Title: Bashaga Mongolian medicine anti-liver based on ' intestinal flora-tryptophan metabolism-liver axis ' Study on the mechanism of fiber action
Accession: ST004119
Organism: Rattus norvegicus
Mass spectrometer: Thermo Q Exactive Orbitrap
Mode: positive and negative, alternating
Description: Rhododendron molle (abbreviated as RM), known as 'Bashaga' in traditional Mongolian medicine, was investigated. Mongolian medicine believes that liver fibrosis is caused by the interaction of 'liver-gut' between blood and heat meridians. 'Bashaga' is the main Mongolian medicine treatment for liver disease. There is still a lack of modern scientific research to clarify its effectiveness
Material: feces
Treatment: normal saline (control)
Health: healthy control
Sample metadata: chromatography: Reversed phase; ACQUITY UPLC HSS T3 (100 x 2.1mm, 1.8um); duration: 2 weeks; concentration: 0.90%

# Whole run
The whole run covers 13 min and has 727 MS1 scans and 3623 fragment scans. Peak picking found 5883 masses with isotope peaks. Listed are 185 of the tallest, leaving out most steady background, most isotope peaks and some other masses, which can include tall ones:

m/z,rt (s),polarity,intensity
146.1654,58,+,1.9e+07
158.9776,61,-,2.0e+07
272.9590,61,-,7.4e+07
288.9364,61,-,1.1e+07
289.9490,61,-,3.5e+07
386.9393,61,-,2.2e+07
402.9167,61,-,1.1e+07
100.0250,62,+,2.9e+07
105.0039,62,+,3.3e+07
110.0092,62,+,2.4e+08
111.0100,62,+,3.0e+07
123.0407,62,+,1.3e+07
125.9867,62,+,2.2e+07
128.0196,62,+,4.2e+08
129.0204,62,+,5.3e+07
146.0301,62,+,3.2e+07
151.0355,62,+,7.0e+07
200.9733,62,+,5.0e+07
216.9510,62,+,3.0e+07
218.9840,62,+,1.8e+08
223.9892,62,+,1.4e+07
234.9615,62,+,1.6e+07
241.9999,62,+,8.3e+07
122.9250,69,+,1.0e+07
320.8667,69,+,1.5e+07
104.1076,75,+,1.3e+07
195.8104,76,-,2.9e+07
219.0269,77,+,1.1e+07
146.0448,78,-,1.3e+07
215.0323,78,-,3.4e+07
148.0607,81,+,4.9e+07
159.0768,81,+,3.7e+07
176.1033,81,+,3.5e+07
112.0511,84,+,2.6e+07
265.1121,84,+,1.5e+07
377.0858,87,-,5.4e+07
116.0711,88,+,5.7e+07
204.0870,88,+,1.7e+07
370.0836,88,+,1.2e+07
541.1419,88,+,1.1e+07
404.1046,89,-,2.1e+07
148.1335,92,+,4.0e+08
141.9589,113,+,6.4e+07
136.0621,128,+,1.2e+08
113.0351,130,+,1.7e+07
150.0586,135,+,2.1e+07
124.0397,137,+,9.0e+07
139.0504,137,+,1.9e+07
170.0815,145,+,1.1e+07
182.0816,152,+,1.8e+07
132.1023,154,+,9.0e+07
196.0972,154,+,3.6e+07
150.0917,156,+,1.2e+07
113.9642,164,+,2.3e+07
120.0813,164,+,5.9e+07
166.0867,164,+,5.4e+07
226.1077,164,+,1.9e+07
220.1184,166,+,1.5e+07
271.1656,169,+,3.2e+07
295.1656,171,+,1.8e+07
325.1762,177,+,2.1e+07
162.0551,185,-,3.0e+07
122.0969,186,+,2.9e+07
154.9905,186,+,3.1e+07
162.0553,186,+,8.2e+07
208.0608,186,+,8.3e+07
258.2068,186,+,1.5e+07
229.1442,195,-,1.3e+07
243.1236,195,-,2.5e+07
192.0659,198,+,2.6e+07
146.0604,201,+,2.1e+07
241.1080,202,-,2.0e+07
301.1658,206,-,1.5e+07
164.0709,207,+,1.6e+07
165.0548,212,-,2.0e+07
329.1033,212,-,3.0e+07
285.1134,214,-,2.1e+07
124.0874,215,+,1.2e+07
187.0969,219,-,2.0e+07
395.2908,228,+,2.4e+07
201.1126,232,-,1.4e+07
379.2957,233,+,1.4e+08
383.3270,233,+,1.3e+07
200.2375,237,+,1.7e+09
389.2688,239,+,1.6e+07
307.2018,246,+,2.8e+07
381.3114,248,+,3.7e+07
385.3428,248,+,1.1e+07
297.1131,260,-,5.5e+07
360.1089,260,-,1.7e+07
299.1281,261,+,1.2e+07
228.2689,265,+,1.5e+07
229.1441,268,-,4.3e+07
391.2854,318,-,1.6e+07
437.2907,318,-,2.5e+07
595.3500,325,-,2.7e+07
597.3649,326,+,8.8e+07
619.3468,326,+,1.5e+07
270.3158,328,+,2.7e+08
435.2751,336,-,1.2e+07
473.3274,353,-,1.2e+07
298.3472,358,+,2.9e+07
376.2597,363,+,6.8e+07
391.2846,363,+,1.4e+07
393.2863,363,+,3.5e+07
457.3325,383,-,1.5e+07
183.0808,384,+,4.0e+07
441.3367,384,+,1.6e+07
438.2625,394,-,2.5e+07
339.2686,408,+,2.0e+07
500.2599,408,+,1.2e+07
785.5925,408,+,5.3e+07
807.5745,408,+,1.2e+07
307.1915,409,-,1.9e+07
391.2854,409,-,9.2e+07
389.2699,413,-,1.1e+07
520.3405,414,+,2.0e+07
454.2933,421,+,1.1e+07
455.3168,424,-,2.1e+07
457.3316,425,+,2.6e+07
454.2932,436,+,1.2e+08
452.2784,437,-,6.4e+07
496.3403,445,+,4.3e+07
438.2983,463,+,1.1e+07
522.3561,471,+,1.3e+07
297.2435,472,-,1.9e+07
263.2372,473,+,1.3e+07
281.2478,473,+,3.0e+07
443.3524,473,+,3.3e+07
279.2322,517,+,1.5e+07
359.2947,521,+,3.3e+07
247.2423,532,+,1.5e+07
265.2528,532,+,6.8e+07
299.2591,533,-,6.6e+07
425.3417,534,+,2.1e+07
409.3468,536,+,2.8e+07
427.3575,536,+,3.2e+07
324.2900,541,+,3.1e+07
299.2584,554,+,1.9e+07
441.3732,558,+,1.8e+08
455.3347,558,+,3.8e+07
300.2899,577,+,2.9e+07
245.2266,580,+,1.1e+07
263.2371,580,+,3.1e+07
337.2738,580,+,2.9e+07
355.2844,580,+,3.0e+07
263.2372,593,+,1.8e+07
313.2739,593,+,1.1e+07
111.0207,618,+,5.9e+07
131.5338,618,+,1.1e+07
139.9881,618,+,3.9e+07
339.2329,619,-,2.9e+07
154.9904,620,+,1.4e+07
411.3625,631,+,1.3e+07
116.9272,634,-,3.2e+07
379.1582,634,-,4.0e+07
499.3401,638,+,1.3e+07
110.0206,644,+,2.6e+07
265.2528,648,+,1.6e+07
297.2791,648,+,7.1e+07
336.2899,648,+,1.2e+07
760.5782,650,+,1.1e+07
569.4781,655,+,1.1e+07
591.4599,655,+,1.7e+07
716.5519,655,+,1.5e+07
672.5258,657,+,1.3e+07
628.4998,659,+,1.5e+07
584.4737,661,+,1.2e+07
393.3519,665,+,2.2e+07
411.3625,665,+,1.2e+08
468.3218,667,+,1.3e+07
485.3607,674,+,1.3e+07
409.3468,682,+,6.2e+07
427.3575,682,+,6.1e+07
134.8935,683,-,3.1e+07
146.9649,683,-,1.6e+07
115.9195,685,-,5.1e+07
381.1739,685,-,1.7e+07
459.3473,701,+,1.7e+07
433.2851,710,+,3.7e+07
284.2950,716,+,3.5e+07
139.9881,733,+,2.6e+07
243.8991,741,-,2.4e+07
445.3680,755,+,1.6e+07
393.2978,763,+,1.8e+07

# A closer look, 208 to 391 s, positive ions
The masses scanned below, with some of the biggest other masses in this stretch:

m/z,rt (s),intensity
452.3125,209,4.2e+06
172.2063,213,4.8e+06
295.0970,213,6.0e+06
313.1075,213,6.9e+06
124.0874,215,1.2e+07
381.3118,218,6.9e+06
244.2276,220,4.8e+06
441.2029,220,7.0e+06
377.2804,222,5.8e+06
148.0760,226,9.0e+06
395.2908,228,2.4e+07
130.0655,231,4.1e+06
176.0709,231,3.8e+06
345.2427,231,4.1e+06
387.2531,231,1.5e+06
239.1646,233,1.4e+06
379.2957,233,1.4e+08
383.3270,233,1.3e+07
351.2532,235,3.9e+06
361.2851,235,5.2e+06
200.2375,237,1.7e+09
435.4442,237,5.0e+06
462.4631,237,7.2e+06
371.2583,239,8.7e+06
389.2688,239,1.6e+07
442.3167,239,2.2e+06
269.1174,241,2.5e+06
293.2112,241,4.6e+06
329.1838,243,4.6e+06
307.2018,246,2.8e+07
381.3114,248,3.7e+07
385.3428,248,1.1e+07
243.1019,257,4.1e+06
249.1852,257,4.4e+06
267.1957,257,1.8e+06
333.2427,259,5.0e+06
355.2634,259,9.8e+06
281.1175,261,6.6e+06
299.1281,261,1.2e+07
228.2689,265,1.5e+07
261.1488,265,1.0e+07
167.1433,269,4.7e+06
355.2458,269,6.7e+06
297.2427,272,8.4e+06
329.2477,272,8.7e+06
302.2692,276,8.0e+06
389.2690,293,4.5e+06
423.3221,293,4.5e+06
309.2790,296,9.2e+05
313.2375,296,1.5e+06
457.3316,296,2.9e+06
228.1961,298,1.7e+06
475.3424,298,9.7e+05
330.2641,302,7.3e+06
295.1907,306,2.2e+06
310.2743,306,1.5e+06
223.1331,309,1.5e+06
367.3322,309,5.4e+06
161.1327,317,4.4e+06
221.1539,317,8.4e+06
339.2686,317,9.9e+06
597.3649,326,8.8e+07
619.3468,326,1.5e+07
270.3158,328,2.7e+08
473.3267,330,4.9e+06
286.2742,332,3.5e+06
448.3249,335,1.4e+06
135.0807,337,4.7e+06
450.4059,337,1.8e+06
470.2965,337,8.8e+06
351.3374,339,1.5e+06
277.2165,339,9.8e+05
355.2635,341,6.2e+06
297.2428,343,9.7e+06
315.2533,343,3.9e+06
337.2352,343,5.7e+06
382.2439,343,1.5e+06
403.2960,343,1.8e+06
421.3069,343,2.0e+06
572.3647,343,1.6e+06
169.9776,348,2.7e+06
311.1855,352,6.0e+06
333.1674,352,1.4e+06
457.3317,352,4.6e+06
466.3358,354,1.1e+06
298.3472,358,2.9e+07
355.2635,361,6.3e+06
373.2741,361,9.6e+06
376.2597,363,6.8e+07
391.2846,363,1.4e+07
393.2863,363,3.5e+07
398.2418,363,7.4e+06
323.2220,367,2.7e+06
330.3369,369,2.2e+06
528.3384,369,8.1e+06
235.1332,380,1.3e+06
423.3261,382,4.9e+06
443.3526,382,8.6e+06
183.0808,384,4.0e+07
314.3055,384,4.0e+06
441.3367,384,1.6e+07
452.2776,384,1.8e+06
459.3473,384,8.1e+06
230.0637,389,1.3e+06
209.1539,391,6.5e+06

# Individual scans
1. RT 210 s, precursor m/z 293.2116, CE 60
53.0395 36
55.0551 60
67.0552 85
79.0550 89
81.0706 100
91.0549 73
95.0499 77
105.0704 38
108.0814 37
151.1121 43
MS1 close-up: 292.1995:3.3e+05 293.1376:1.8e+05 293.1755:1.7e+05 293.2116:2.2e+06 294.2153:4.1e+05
Composition C18H29O3+; not identified further. This scan alone may not settle the call.
Peaks:
- 53.0395 C4H5+
- 55.0551 C4H7+
- 67.0552 C5H7+
- 79.0550 C6H7+
- 81.0706 C6H9+
- 91.0549 C7H7+
- 95.0499 C6H7O+
- 105.0704 C8H9+
- 151.1121 C10H15O+

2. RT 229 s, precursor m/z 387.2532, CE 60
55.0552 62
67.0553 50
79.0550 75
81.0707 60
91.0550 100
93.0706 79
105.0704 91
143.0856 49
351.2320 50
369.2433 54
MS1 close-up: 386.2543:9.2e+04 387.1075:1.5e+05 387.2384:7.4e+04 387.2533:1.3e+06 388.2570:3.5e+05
Precursor loses H2O to 369.2433. Low-mass fragments fit 105.0704 C8H9+, 93.0706 C7H9+, 91.0550 C7H7+, 81.0707 C6H9+, 79.0550 C6H7+. Formula: undetermined. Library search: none.

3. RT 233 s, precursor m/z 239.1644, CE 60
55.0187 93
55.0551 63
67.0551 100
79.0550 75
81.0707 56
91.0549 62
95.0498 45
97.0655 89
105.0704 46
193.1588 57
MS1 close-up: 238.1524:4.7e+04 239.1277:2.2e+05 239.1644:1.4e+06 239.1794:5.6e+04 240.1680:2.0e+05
Composition C14H23O3+; not identified further. This scan alone may not settle the call.
Peaks:
- 55.0187 C3H3O+
- 55.0551 C4H7+
- 67.0551 C5H7+
- 79.0550 C6H7+
- 81.0707 C6H9+
- 91.0549 C7H7+
- 95.0498 C6H7O+
- 97.0655 C6H9O+
- 105.0704 C8H9+
- 193.1588 C13H21O+ loss of CH2O2

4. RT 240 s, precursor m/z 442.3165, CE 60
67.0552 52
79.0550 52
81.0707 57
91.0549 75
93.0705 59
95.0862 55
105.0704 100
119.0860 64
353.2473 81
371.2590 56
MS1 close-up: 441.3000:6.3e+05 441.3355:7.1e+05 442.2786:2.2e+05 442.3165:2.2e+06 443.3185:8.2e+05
Ion C24H44NO6+, likely [M+NH4]+ of C24H40O6; structure open.
Peaks:
- 67.0552 C5H7+
- 79.0550 C6H7+
- 81.0707 C6H9+
- 91.0549 C7H7+
- 93.0705 C7H9+
- 95.0862 C7H11+
- 105.0704 C8H9+
- 119.0860 C9H11+
- 371.2590 C24H35O3+
Ranked candidates for C24H40O6 [M+NH4]+:
- 2b-Hydroxycholate, CC(CCC(=O)O)C1CCC2C3C(O)CC4CC(O)C(O)CC4(C)C3CC(O)C12C, p=6%
- CC(CCC(=O)O)C1CCC2C3C(O)C(O)C4CC(O)CCC4(C)C3CC(O)C12C, p=5%
- 1beta-Hydroxycholic acid, CC(CCC(=O)O)C1CCC2C3C(O)CC4CC(O)CC(O)C4(C)C3CC(O)C12C, p=3%
- not listed, p=86%

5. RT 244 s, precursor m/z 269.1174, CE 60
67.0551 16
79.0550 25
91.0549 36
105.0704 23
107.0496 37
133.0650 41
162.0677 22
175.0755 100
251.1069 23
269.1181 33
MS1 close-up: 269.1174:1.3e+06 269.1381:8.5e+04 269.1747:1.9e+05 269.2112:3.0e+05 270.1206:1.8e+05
Tentative composition C17H17O3+. The call may need more than this one scan.
Peaks:
- 67.0551 C5H7+
- 79.0550 C6H7+
- 91.0549 C7H7+
- 105.0704 C8H9+
- 107.0496 C7H7O+
- 133.0650 C9H9O+
- 162.0677 C10H10O2+•
- 175.0755 C11H11O2+ loss of C6H6O
- 269.1181 precursor
Ranked candidates for C17H18O4 [M+H-H2O]+:
- Diphenolic acid, CC(CCC(=O)O)(c1ccc(O)cc1)c1ccc(O)cc1, p=28%
- not listed, p=72%

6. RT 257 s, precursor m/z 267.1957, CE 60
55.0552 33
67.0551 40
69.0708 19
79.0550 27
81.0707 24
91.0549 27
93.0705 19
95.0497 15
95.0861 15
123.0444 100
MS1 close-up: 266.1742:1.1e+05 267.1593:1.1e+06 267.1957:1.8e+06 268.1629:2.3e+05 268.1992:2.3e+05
Ion C16H27O3+, likely [M+H]+ of C16H26O3; structure open.
Peaks:
- 55.0552 C4H7+
- 67.0551 C5H7+
- 69.0708 C5H9+
- 79.0550 C6H7+
- 81.0707 C6H9+
- 91.0549 C7H7+
- 93.0705 C7H9+
- 95.0497 C6H7O+
- 95.0861 C7H11+
- 123.0444 C7H7O2+
Ranked candidates for C16H26O3 [M+H]+:
- 4-(5-hydroxydecyl)benzene-1,2-diol, CCCCCC(O)CCCCc1ccc(O)c(O)c1, p=6%
- 4-(9-hydroxydecyl)benzene-1,2-diol, CC(O)CCCCCCCCc1ccc(O)c(O)c1, p=5%
- Ramariolide C, CCCCCCCCCCC(O)C=C1C=CC(=O)O1, p=4%
- not listed, p=85%

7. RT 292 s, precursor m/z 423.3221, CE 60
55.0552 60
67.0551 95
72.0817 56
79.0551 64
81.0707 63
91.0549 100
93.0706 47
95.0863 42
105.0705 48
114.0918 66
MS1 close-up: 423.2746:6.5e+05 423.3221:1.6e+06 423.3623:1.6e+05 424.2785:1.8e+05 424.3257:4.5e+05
Tentative composition C24H43N2O4+.
Peaks:
- 55.0552 C4H7+
- 67.0551 C5H7+
- 72.0817 C4H10N+
- 79.0551 C6H7+
- 81.0707 C6H9+
- 91.0549 C7H7+
- 93.0706 C7H9+
- 95.0863 C7H11+
- 105.0705 C8H9+
- 114.0918 C6H12NO+

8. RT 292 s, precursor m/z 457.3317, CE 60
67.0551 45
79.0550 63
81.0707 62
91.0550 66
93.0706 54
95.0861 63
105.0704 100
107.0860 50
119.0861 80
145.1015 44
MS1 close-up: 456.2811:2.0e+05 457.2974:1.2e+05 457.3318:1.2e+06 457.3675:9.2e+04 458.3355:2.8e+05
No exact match. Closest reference: Zizyberanalic acid, C=C(C)C1CCC2(C(=O)O)CCC3(C)C(CCC4C5(C)C(C=O)C(O)C(C)(C)C5CCC43C)C12 ([M+H]+ 471.3469), shifted by -14.0157 (-CH2). Likely C29H44O4, observed as [M+H]+. Likely change: one CH2 fewer (demethylated form or lower homolog). Treat the relationship as a lead only.
Peaks:
- 67.0551 C5H7+
- 79.0550 C6H7+
- 81.0707 C6H9+
- 91.0550 C7H7+
- 93.0706 C7H9+
- 95.0861 C7H11+
- 105.0704 C8H9+
- 107.0860 C8H11+
- 119.0861 C9H11+
- 145.1015 C11H13+

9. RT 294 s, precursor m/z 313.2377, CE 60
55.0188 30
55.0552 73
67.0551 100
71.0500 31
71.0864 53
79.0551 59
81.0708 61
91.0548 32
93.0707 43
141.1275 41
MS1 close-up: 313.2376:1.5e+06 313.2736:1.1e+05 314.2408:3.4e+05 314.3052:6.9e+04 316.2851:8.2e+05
Composition C18H33O4+; not identified further.
Peaks:
- 55.0188 C3H3O+
- 55.0552 C4H7+
- 67.0551 C5H7+
- 71.0500 C4H7O+
- 71.0864 C5H11+
- 79.0551 C6H7+
- 81.0708 C6H9+
- 91.0548 C7H7+
- 93.0707 C7H9+
- 141.1275 C9H17O+

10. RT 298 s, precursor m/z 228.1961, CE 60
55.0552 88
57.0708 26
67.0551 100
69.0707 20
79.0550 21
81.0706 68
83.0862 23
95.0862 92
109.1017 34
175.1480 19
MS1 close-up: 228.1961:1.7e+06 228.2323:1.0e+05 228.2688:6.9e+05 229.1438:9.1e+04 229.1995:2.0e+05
Composition C13H26NO2+; not identified further.
Peaks:
- 55.0552 C4H7+
- 57.0708 C4H9+
- 67.0551 C5H7+
- 69.0707 C5H9+
- 79.0550 C6H7+
- 81.0706 C6H9+
- 83.0862 C6H11+
- 95.0862 C7H11+
- 109.1017 C8H13+
Ranked candidates for C13H25NO2 [M+H]+:
- 13-aminotridec-8-enoic acid, NCCCCC=CCCCCCCC(=O)O, p=23%
- 12-oxotridecanamide, CC(=O)CCCCCCCCCCC(N)=O, p=17%
- not listed, p=60%

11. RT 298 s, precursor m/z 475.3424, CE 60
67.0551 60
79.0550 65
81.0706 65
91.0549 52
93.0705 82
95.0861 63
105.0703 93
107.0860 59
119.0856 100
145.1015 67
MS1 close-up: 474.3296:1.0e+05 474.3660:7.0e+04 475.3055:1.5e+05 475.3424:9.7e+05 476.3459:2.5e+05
Tentative composition C29H47O5+.
Peaks:
- 67.0551 C5H7+
- 79.0550 C6H7+
- 81.0706 C6H9+
- 91.0549 C7H7+
- 93.0705 C7H9+
- 95.0861 C7H11+
- 105.0703 C8H9+
- 107.0860 C8H11+
- 119.0856 C9H11+
- 145.1015 C11H13+

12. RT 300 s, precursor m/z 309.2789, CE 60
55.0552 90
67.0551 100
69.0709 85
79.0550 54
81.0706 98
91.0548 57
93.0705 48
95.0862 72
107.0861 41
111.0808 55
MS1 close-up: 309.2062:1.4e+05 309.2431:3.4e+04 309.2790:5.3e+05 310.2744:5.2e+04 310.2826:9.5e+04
Composition C20H37O2+; not identified further.
Peaks:
- 55.0552 C4H7+
- 67.0551 C5H7+
- 69.0709 C5H9+
- 79.0550 C6H7+
- 81.0706 C6H9+
- 91.0548 C7H7+
- 93.0705 C7H9+
- 95.0862 C7H11+
- 107.0861 C8H11+
- 111.0808 C7H11O+

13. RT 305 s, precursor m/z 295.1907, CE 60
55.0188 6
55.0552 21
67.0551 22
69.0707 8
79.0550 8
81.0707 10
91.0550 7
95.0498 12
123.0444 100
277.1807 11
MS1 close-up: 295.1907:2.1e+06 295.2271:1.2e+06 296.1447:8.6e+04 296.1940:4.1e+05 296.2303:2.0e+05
Composition C17H27O4+; not identified further.
Peaks:
- 55.0188 C3H3O+
- 55.0552 C4H7+
- 67.0551 C5H7+
- 69.0707 C5H9+
- 79.0550 C6H7+
- 81.0707 C6H9+
- 91.0550 C7H7+
- 95.0498 C6H7O+
- 123.0444 C7H7O2+
- 277.1807 C17H25O3+ loss of H2O

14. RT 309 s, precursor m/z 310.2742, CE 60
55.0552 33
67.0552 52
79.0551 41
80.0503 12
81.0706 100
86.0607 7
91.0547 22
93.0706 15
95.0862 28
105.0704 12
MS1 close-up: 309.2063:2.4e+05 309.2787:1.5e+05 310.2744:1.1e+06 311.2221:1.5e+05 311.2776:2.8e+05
Composition C19H36NO2+; not identified further.
Peaks:
- 55.0552 C4H7+
- 67.0552 C5H7+
- 79.0551 C6H7+
- 80.0503 C5H6N+
- 81.0706 C6H9+
- 86.0607 C4H8NO+
- 91.0547 C7H7+
- 93.0706 C7H9+
- 95.0862 C7H11+
- 105.0704 C8H9+

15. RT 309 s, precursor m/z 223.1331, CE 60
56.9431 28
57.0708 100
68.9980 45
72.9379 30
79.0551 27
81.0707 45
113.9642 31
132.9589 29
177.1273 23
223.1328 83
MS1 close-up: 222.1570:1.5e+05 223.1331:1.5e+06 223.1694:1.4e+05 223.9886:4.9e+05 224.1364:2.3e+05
Composition C13H19O3+; not identified further.
Peaks:
- 57.0708 C4H9+
- 68.9980 C3HO2+
- 79.0551 C6H7+
- 81.0707 C6H9+
- 223.1328 precursor

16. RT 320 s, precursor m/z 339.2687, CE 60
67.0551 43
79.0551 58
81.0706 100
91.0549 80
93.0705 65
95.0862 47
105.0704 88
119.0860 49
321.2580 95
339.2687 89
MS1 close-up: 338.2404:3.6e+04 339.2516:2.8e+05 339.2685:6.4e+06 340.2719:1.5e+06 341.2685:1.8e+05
Composition C24H35O+; not identified further.
Peaks:
- 67.0551 C5H7+
- 79.0551 C6H7+
- 81.0706 C6H9+
- 91.0549 C7H7+
- 93.0705 C7H9+
- 95.0862 C7H11+
- 105.0704 C8H9+
- 119.0860 C9H11+
- 339.2687 precursor

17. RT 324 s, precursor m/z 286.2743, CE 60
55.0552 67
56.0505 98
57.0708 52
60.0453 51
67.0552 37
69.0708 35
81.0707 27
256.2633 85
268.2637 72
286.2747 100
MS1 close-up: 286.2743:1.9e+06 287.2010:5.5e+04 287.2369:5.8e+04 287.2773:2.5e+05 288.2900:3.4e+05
Composition C17H36NO2+; not identified further.
Peaks:
- 55.0552 C4H7+
- 56.0505 C3H6N+
- 57.0708 C4H9+
- 60.0453 C2H6NO+
- 67.0552 C5H7+
- 69.0708 C5H9+
- 81.0707 C6H9+
- 286.2747 precursor

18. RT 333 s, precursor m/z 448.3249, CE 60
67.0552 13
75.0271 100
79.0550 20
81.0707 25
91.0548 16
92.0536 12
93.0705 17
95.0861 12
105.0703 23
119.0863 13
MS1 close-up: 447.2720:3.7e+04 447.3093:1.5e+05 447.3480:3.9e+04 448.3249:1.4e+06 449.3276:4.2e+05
[M+H-H2O]+ of C27H47NO3S; a weak lead is CSCCNC(=O)CCC(C)C1CCC2C3CCC4CC(O)CCC4(C)C3CC(O)C12C or something close to it.
Peaks:
- 67.0552 C5H7+
- 75.0271 C3H7S+
- 79.0550 C6H7+
- 81.0707 C6H9+
- 91.0548 C7H7+
- 92.0536 C3H10NS+
- 93.0705 C7H9+
- 95.0861 C7H11+
- 105.0703 C8H9+
- 119.0863 C9H11+
Ranked candidates for C27H47NO3S [M+H-H2O]+:
- CSCCNC(=O)CCC(C)C1CCC2C3CCC4CC(O)CCC4(C)C3CC(O)C12C, p=44%
- not listed, p=56%

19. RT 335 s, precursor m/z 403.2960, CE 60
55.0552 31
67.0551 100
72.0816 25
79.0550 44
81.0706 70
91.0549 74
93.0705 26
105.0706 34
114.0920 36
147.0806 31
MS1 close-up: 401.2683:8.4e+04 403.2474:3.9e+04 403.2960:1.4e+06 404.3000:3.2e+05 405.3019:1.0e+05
Tentative composition C24H39N2O3+. This ion alone may not settle the call.
Peaks:
- 55.0552 C4H7+
- 67.0551 C5H7+
- 72.0816 C4H10N+
- 79.0550 C6H7+
- 81.0706 C6H9+
- 91.0549 C7H7+
- 93.0705 C7H9+
- 105.0706 C8H9+
- 114.0920 C6H12NO+
- 147.0806 C10H11O+

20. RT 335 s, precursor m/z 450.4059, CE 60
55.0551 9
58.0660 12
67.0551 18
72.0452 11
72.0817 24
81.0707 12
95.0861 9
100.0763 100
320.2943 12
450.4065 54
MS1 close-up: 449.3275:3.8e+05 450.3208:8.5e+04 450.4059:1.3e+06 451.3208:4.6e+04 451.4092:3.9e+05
Ion C27H52N3O2+, likely [M+H]+ of C27H51N3O2; structure open.
Peaks:
- 55.0551 C4H7+
- 58.0660 C3H8N+
- 67.0551 C5H7+
- 72.0452 C3H6NO+
- 72.0817 C4H10N+
- 81.0707 C6H9+
- 95.0861 C7H11+
- 100.0763 C5H10NO+
- 450.4065 precursor
Ranked candidates for C27H51N3O2 [M+H]+:
- CCCCCC=CCC=CCCCCCCCC(=O)NCCCCNCCCNC(C)=O (in silico), p=17%
- not listed, p=83%

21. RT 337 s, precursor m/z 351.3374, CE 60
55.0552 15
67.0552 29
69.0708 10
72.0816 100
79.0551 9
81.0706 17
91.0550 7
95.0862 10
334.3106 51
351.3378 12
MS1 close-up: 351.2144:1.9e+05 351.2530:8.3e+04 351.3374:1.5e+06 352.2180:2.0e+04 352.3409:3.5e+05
A weak lead: FA 18:2 amide of putrescine, C22H42N2O, [M+H]+.
Peaks:
- 55.0552 C4H7+
- 67.0552 C5H7+
- 69.0708 C5H9+
- 72.0816 C4H10N+
- 79.0551 C6H7+
- 81.0706 C6H9+
- 91.0550 C7H7+
- 95.0862 C7H11+
- 351.3378 precursor

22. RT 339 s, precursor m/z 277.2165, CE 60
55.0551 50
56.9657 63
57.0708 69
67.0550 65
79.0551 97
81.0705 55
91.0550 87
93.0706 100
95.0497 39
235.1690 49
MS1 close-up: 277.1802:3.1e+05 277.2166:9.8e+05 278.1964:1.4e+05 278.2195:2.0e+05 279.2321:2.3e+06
A weak lead: FA 18:3;O, C18H30O3, [M+H-H2O]+.
Peaks:
- 55.0551 C4H7+
- 57.0708 C4H9+
- 67.0550 C5H7+
- 79.0551 C6H7+
- 81.0705 C6H9+
- 91.0550 C7H7+
- 93.0706 C7H9+
- 95.0497 C6H7O+

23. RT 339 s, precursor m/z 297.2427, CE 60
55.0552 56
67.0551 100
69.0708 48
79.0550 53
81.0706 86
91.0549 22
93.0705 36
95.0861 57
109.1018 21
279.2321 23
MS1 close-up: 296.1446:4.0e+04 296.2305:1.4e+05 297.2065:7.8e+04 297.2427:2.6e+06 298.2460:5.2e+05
A weak lead: FA 18:1;O2, C18H34O4, [M+H-H2O]+.
Peaks:
- 55.0552 C4H7+
- 67.0551 C5H7+
- 69.0708 C5H9+
- 79.0550 C6H7+
- 81.0706 C6H9+
- 91.0549 C7H7+
- 93.0705 C7H9+
- 95.0861 C7H11+
- 109.1018 C8H13+

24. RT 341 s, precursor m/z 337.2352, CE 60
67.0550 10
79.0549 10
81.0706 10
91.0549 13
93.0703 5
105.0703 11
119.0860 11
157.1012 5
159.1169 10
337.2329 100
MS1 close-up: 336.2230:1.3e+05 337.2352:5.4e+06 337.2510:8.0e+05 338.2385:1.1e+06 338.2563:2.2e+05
Low-mass fragments fit 119.0860 C9H11+, 105.0703 C8H9+, 93.0703 C7H9+, 91.0549 C7H7+, 81.0706 C6H9+, 79.0549 C6H7+, 67.0550 C5H7+. Ranked ion formulas (unconfirmed): C18H34NaO4+, score 0.23. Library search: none.

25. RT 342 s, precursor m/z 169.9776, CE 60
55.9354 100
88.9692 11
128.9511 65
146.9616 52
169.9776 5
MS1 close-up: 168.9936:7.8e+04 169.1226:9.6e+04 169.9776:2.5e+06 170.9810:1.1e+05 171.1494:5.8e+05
Reads as inorganic or metal-containing ion.

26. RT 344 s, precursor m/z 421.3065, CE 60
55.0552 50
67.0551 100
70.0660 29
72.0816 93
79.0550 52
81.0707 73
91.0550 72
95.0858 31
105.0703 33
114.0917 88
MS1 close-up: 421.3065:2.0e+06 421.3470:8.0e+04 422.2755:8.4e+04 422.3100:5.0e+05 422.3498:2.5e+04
Ion C24H41N2O4+, likely [M+H]+ of C24H40N2O4; structure open.
Peaks:
- 55.0552 C4H7+
- 67.0551 C5H7+
- 70.0660 C4H8N+
- 72.0816 C4H10N+
- 79.0550 C6H7+
- 81.0707 C6H9+
- 91.0550 C7H7+
- 95.0858 C7H11+
- 105.0703 C8H9+
- 114.0917 C6H12NO+

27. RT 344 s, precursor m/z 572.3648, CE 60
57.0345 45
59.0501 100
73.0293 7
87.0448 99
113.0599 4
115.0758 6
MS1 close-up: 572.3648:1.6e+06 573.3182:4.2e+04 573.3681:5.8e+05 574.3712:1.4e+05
Low-mass fragments fit 115.0758 C6H11O2+, 87.0448 C4H7O2+, 73.0293 C3H5O2+. Formula: undetermined. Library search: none.

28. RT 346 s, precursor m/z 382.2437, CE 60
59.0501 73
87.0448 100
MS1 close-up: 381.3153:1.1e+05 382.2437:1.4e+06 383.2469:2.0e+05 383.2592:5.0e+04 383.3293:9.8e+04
Composition C17H36NO8+; not identified further.
Peaks:
- 59.0501 C3H7O+
- 87.0448 C4H7O2+

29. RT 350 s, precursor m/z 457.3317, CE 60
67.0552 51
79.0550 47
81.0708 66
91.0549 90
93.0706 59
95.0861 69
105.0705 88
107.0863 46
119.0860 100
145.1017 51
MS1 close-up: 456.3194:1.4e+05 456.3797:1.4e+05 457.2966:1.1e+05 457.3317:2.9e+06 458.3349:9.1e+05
Ion C29H45O4+, likely [M+H]+ of C29H44O4; structure open.
Peaks:
- 67.0552 C5H7+
- 79.0550 C6H7+
- 81.0708 C6H9+
- 91.0549 C7H7+
- 93.0706 C7H9+
- 95.0861 C7H11+
- 105.0705 C8H9+
- 107.0863 C8H11+
- 119.0860 C9H11+
- 145.1017 C11H13+
Ranked candidates for C29H44O4 [M+H]+:
- 30-Norhederagenin, C=C1CCC2(C(=O)O)CCC3(C)C(=CCC4C5(C)CCC(O)C(C)(CO)C5CCC43C)C2C1, p=9%
- CC1=C2C3=CCC4C5(C)CC(O)C(O)C(C)C5CCC4(C)C3(C)CCC2(C(=O)O)CCC1C, p=4%
- not listed, p=87%

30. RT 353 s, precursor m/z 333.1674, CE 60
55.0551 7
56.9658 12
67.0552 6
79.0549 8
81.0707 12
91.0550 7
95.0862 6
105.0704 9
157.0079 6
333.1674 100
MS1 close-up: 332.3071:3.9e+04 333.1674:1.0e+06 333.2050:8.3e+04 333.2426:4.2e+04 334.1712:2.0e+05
Ion C17H26NaO5+, likely [M+Na]+ of C17H26O5; structure open. This ion alone may not settle the call.
Peaks:
- 55.0551 C4H7+
- 67.0552 C5H7+
- 79.0549 C6H7+
- 81.0707 C6H9+
- 91.0550 C7H7+
- 95.0862 C7H11+
- 105.0704 C8H9+
- 333.1674 precursor

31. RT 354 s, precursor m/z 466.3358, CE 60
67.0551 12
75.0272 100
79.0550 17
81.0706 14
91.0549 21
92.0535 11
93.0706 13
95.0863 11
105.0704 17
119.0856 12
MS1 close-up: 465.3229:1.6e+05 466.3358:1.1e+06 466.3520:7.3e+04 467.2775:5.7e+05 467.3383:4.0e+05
[M+H]+ of C27H47NO3S; a weak lead is CSCCNC(=O)CCC(C)C1CCC2C3CCC4CC(O)CCC4(C)C3CC(O)C12C or something close to it.
Peaks:
- 67.0551 C5H7+
- 75.0272 C3H7S+
- 79.0550 C6H7+
- 81.0706 C6H9+
- 91.0549 C7H7+
- 92.0535 C3H10NS+
- 93.0706 C7H9+
- 95.0863 C7H11+
- 105.0704 C8H9+
- 119.0856 C9H11+
Ranked candidates for C27H47NO3S [M+H]+:
- CSCCNC(=O)CCC(C)C1CCC2C3CCC4CC(O)CCC4(C)C3CC(O)C12C, p=34%
- CSCCNC(=O)CCC(C)C1CCC2C3C(O)CC4CC(O)CCC4(C)C3CCC12C, p=7%
- CSCCNC(=O)CCC(C)C1CCC2C3C(O)CC4CCCCC4(C)C3CC(O)C12C (in silico), p=4%
- not listed, p=55%

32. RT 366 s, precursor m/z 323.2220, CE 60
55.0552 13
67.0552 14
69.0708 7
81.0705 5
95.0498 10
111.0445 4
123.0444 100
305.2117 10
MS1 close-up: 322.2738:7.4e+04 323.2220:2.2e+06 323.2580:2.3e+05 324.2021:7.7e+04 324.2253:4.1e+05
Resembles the [M+H]+ spectrum of [1-(3,5-dihydroxyphenyl)-12-hydroxytridecan-2-yl] acetate (CC(=O)OC(CCCCCCCCCC(C)O)Cc1cc(O)cc(O)c1, m/z 367.2479); the precursor differs by -C2H4O. Formula C19H30O4, [M+H]+. The formula is firmer than the structure.
Peaks:
- 55.0552 C4H7+
- 67.0552 C5H7+
- 69.0708 C5H9+
- 81.0705 C6H9+
- 95.0498 C6H7O+
- 123.0444 C7H7O2+

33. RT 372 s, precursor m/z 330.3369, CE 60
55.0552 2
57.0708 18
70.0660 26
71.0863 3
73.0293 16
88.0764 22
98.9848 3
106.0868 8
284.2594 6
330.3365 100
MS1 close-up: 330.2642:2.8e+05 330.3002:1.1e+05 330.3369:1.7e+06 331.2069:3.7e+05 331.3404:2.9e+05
Composition C20H44NO2+; not identified further.
Peaks:
- 55.0552 C4H7+
- 57.0708 C4H9+
- 71.0863 C5H11+
- 73.0293 C3H5O2+
- 330.3365 precursor

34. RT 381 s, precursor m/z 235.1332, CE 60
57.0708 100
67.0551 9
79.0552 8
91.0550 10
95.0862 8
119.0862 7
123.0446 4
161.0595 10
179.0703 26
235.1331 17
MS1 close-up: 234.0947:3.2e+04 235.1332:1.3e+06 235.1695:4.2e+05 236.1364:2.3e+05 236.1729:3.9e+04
Ion C14H19O3+, likely [M+H]+ of C14H18O3; structure open.
Peaks:
- 57.0708 C4H9+
- 67.0551 C5H7+
- 79.0552 C6H7+
- 91.0550 C7H7+
- 95.0862 C7H11+
- 119.0862 C9H11+
- 123.0446 C7H7O2+
- 179.0703 C10H11O3+ loss of C4H8
- 235.1331 precursor

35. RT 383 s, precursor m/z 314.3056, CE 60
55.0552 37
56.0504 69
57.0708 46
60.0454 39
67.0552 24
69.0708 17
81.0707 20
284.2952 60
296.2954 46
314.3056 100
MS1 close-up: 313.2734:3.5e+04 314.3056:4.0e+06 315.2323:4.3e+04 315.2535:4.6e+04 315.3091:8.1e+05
Composition C19H40NO2+; not identified further.
Peaks:
- 55.0552 C4H7+
- 56.0504 C3H6N+
- 57.0708 C4H9+
- 60.0454 C2H6NO+
- 67.0552 C5H7+
- 69.0708 C5H9+
- 81.0707 C6H9+
- 314.3056 precursor
Ranked candidates for C19H39NO2 [M+H]+:
- 2-amino-1-hydroxynonadecan-3-one, CCCCCCCCCCCCCCCCC(=O)C(N)CO, p=10%
- not listed, p=90%

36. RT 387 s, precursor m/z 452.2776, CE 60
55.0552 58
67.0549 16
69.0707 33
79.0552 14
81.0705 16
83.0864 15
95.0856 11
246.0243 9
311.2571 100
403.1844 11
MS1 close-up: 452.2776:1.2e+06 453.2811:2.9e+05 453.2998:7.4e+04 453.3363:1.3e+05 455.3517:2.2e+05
Composition C21H43NO7P+; not identified further.
Peaks:
- 55.0552 C4H7+
- 67.0549 C5H7+
- 69.0707 C5H9+
- 79.0552 C6H7+
- 81.0705 C6H9+
- 83.0864 C6H11+
- 95.0856 C7H11+

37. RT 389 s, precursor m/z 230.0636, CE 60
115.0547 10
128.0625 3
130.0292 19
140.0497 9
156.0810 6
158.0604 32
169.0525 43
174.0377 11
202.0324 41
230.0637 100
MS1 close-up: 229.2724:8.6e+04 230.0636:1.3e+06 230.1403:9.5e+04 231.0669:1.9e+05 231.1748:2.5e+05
Composition C13H12NOS+; not identified further.
Peaks:
- 115.0547 C9H7+
- 140.0497 C10H6N+ loss of C3H6OS
- 156.0810 C11H10N+ loss of C2H2OS
- 158.0604 C10H8NO+ loss of C3H4S
- 169.0525 C11H7NO+•
- 174.0377 C10H8NS+ loss of C3H4O
- 202.0324 C11H8NOS+ loss of C2H4
- 230.0637 precursor

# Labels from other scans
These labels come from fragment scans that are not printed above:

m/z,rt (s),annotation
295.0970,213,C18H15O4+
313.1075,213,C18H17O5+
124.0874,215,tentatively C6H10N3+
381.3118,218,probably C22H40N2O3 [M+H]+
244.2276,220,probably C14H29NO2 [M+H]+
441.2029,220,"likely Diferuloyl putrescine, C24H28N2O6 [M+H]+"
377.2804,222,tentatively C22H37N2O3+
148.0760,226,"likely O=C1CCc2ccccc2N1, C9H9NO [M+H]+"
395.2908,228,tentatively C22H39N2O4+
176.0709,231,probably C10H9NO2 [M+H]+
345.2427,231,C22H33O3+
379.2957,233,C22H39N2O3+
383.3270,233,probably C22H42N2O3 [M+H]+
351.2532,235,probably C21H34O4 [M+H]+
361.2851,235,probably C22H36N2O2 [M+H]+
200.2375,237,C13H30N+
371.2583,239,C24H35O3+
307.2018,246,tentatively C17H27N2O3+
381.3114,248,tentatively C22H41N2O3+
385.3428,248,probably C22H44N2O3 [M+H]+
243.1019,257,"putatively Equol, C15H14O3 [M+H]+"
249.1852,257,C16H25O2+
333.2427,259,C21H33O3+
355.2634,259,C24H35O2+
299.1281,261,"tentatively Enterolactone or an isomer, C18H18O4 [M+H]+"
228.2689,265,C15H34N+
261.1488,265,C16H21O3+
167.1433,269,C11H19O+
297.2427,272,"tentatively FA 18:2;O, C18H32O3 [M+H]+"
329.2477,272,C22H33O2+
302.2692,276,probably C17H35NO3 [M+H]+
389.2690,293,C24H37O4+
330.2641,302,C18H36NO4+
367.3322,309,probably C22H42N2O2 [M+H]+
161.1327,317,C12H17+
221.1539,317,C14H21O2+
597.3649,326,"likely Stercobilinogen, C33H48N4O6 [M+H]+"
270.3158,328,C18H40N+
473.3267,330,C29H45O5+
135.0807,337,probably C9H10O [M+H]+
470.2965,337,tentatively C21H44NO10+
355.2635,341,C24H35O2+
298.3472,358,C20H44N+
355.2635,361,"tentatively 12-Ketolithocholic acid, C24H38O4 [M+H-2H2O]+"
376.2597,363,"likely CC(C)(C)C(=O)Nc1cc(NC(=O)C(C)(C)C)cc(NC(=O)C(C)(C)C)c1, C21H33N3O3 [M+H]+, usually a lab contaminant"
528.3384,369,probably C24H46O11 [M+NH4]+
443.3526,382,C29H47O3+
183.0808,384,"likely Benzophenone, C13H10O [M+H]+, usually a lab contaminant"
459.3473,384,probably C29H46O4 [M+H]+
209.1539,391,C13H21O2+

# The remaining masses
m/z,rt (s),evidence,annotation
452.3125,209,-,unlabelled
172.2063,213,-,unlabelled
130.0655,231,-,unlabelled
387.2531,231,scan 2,unlabelled
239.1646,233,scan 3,probably C14H23O3+
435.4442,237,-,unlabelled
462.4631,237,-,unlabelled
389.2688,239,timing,probably [M+H-2H2O]+ of the molecule that gives 442.3167 (C24H40O6)
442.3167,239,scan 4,probably C24H40O6 [M+NH4]+
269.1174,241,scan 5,tentatively C17H17O3+
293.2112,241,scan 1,probably C18H29O3+
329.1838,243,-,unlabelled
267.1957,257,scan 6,probably C16H26O3 [M+H]+
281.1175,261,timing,probably [M+H-H2O]+ of the molecule that gives 299.1281 (tentatively Enterolactone or an isomer)
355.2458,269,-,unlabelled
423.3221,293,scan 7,tentatively C24H43N2O4+
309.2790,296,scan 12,C20H37O2+
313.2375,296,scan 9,C18H33O4+
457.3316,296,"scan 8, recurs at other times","probably C29H44O4 [M+H]+ (perhaps background, or a peak's tail)"
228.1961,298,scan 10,C13H26NO2+
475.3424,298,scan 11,tentatively C29H47O5+
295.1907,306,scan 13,C17H27O4+
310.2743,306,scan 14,C19H36NO2+
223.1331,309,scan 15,C13H19O3+
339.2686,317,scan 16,C24H35O+
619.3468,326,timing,probably [M+Na]+ of the molecule that gives 597.3649 (likely Stercobilinogen)
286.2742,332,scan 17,C17H36NO2+
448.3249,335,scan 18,"tentatively CSCCNC(=O)CCC(C)C1CCC2C3CCC4CC(O)CCC4(C)C3CC(O)C12C or an isomer, C27H47NO3S [M+H-H2O]+"
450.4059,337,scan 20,probably C27H51N3O2 [M+H]+
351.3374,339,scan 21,"tentatively FA 18:2 amide of putrescine, C22H42N2O [M+H]+"
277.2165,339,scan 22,"tentatively FA 18:3;O, C18H30O3 [M+H-H2O]+"
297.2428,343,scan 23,"tentatively FA 18:1;O2, C18H34O4 [M+H-H2O]+"
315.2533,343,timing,probably [M+H]+ of the molecule that gives 297.2428 (tentatively FA 18:1;O2)
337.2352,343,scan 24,unlabelled
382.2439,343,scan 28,C17H36NO8+
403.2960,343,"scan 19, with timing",probably [M+H-H2O]+ of the molecule that gives 421.3069 (C24H40N2O4)
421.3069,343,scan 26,probably C24H40N2O4 [M+H]+
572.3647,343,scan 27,unlabelled
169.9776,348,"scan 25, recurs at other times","probably an inorganic or metal-containing ion (perhaps background, or a peak's tail)"
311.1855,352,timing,probably [M+H]+ of the molecule that gives 333.1674 (C17H26O5)
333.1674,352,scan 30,probably C17H26O5 [M+Na]+
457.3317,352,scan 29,probably C29H44O4 [M+H]+
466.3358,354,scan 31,"tentatively CSCCNC(=O)CCC(C)C1CCC2C3CCC4CC(O)CCC4(C)C3CC(O)C12C or an isomer, C27H47NO3S [M+H]+"
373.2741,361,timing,probably [M+H-H2O]+ of the molecule that gives 355.2635 (tentatively 12-Ketolithocholic acid)
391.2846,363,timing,probably [M+H]+ of the molecule that gives 355.2635 (tentatively 12-Ketolithocholic acid)
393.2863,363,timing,"probably [M+NH4]+ of the molecule that gives 376.2597 (C21H33N3O3), usually a lab contaminant"
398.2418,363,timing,"probably [M+Na]+ of the molecule that gives 376.2597 (C21H33N3O3), usually a lab contaminant"
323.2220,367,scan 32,probably C19H30O4 [M+H]+
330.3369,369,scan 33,C20H44NO2+
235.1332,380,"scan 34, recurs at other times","probably C14H18O3 [M+H]+ (perhaps background, or a peak's tail)"
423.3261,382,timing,probably [M+H-2H2O]+ of the molecule that gives 459.3473 (C29H46O4)
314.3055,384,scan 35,C19H40NO2+
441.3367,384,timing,probably [M+H-H2O]+ of the molecule that gives 459.3473 (C29H46O4)
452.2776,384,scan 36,C21H43NO7P+
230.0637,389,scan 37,C13H12NOS+

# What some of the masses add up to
- At 239 s, 2 masses probably come from one molecule, C24H40O6: 442.3167 [M+NH4]+ and 389.2688 [M+H-2H2O]+.
- At 261 s, 2 masses probably come from one molecule, tentatively Enterolactone or an isomer (C18H18O4): 299.1281 [M+H]+ and 281.1175 [M+H-H2O]+.
- At 326 s, 2 masses probably come from one molecule, likely Stercobilinogen (C33H48N4O6): 597.3649 [M+H]+ and 619.3468 [M+Na]+.
- At 343 s, 2 masses probably come from one molecule, tentatively FA 18:1;O2 (C18H34O4): 297.2428 [M+H-H2O]+ and 315.2533 [M+H]+.
- At 343 s, 2 masses probably come from one molecule, C24H40N2O4: 421.3069 [M+H]+ and 403.2960 [M+H-H2O]+.
- At 352 s, 2 masses probably come from one molecule, C17H26O5: 333.1674 [M+Na]+ and 311.1855 [M+H]+.
- At 361 s, 3 masses probably come from one molecule, tentatively 12-Ketolithocholic acid (C24H38O4): 355.2635 [M+H-2H2O]+, 391.2846 [M+H]+ and 373.2741 [M+H-H2O]+.
- At 363 s, 3 masses probably come from one molecule, likely CC(C)(C)C(=O)Nc1cc(NC(=O)C(C)(C)C)cc(NC(=O)C(C)(C)C)c1 (C21H33N3O3), usually a lab contaminant: 376.2597 [M+H]+, 398.2418 [M+Na]+ and 393.2863 [M+NH4]+.
- At 384 s, 3 masses probably come from one molecule, C29H46O4: 459.3473 [M+H]+, 441.3367 [M+H-H2O]+ and 423.3261 [M+H-2H2O]+.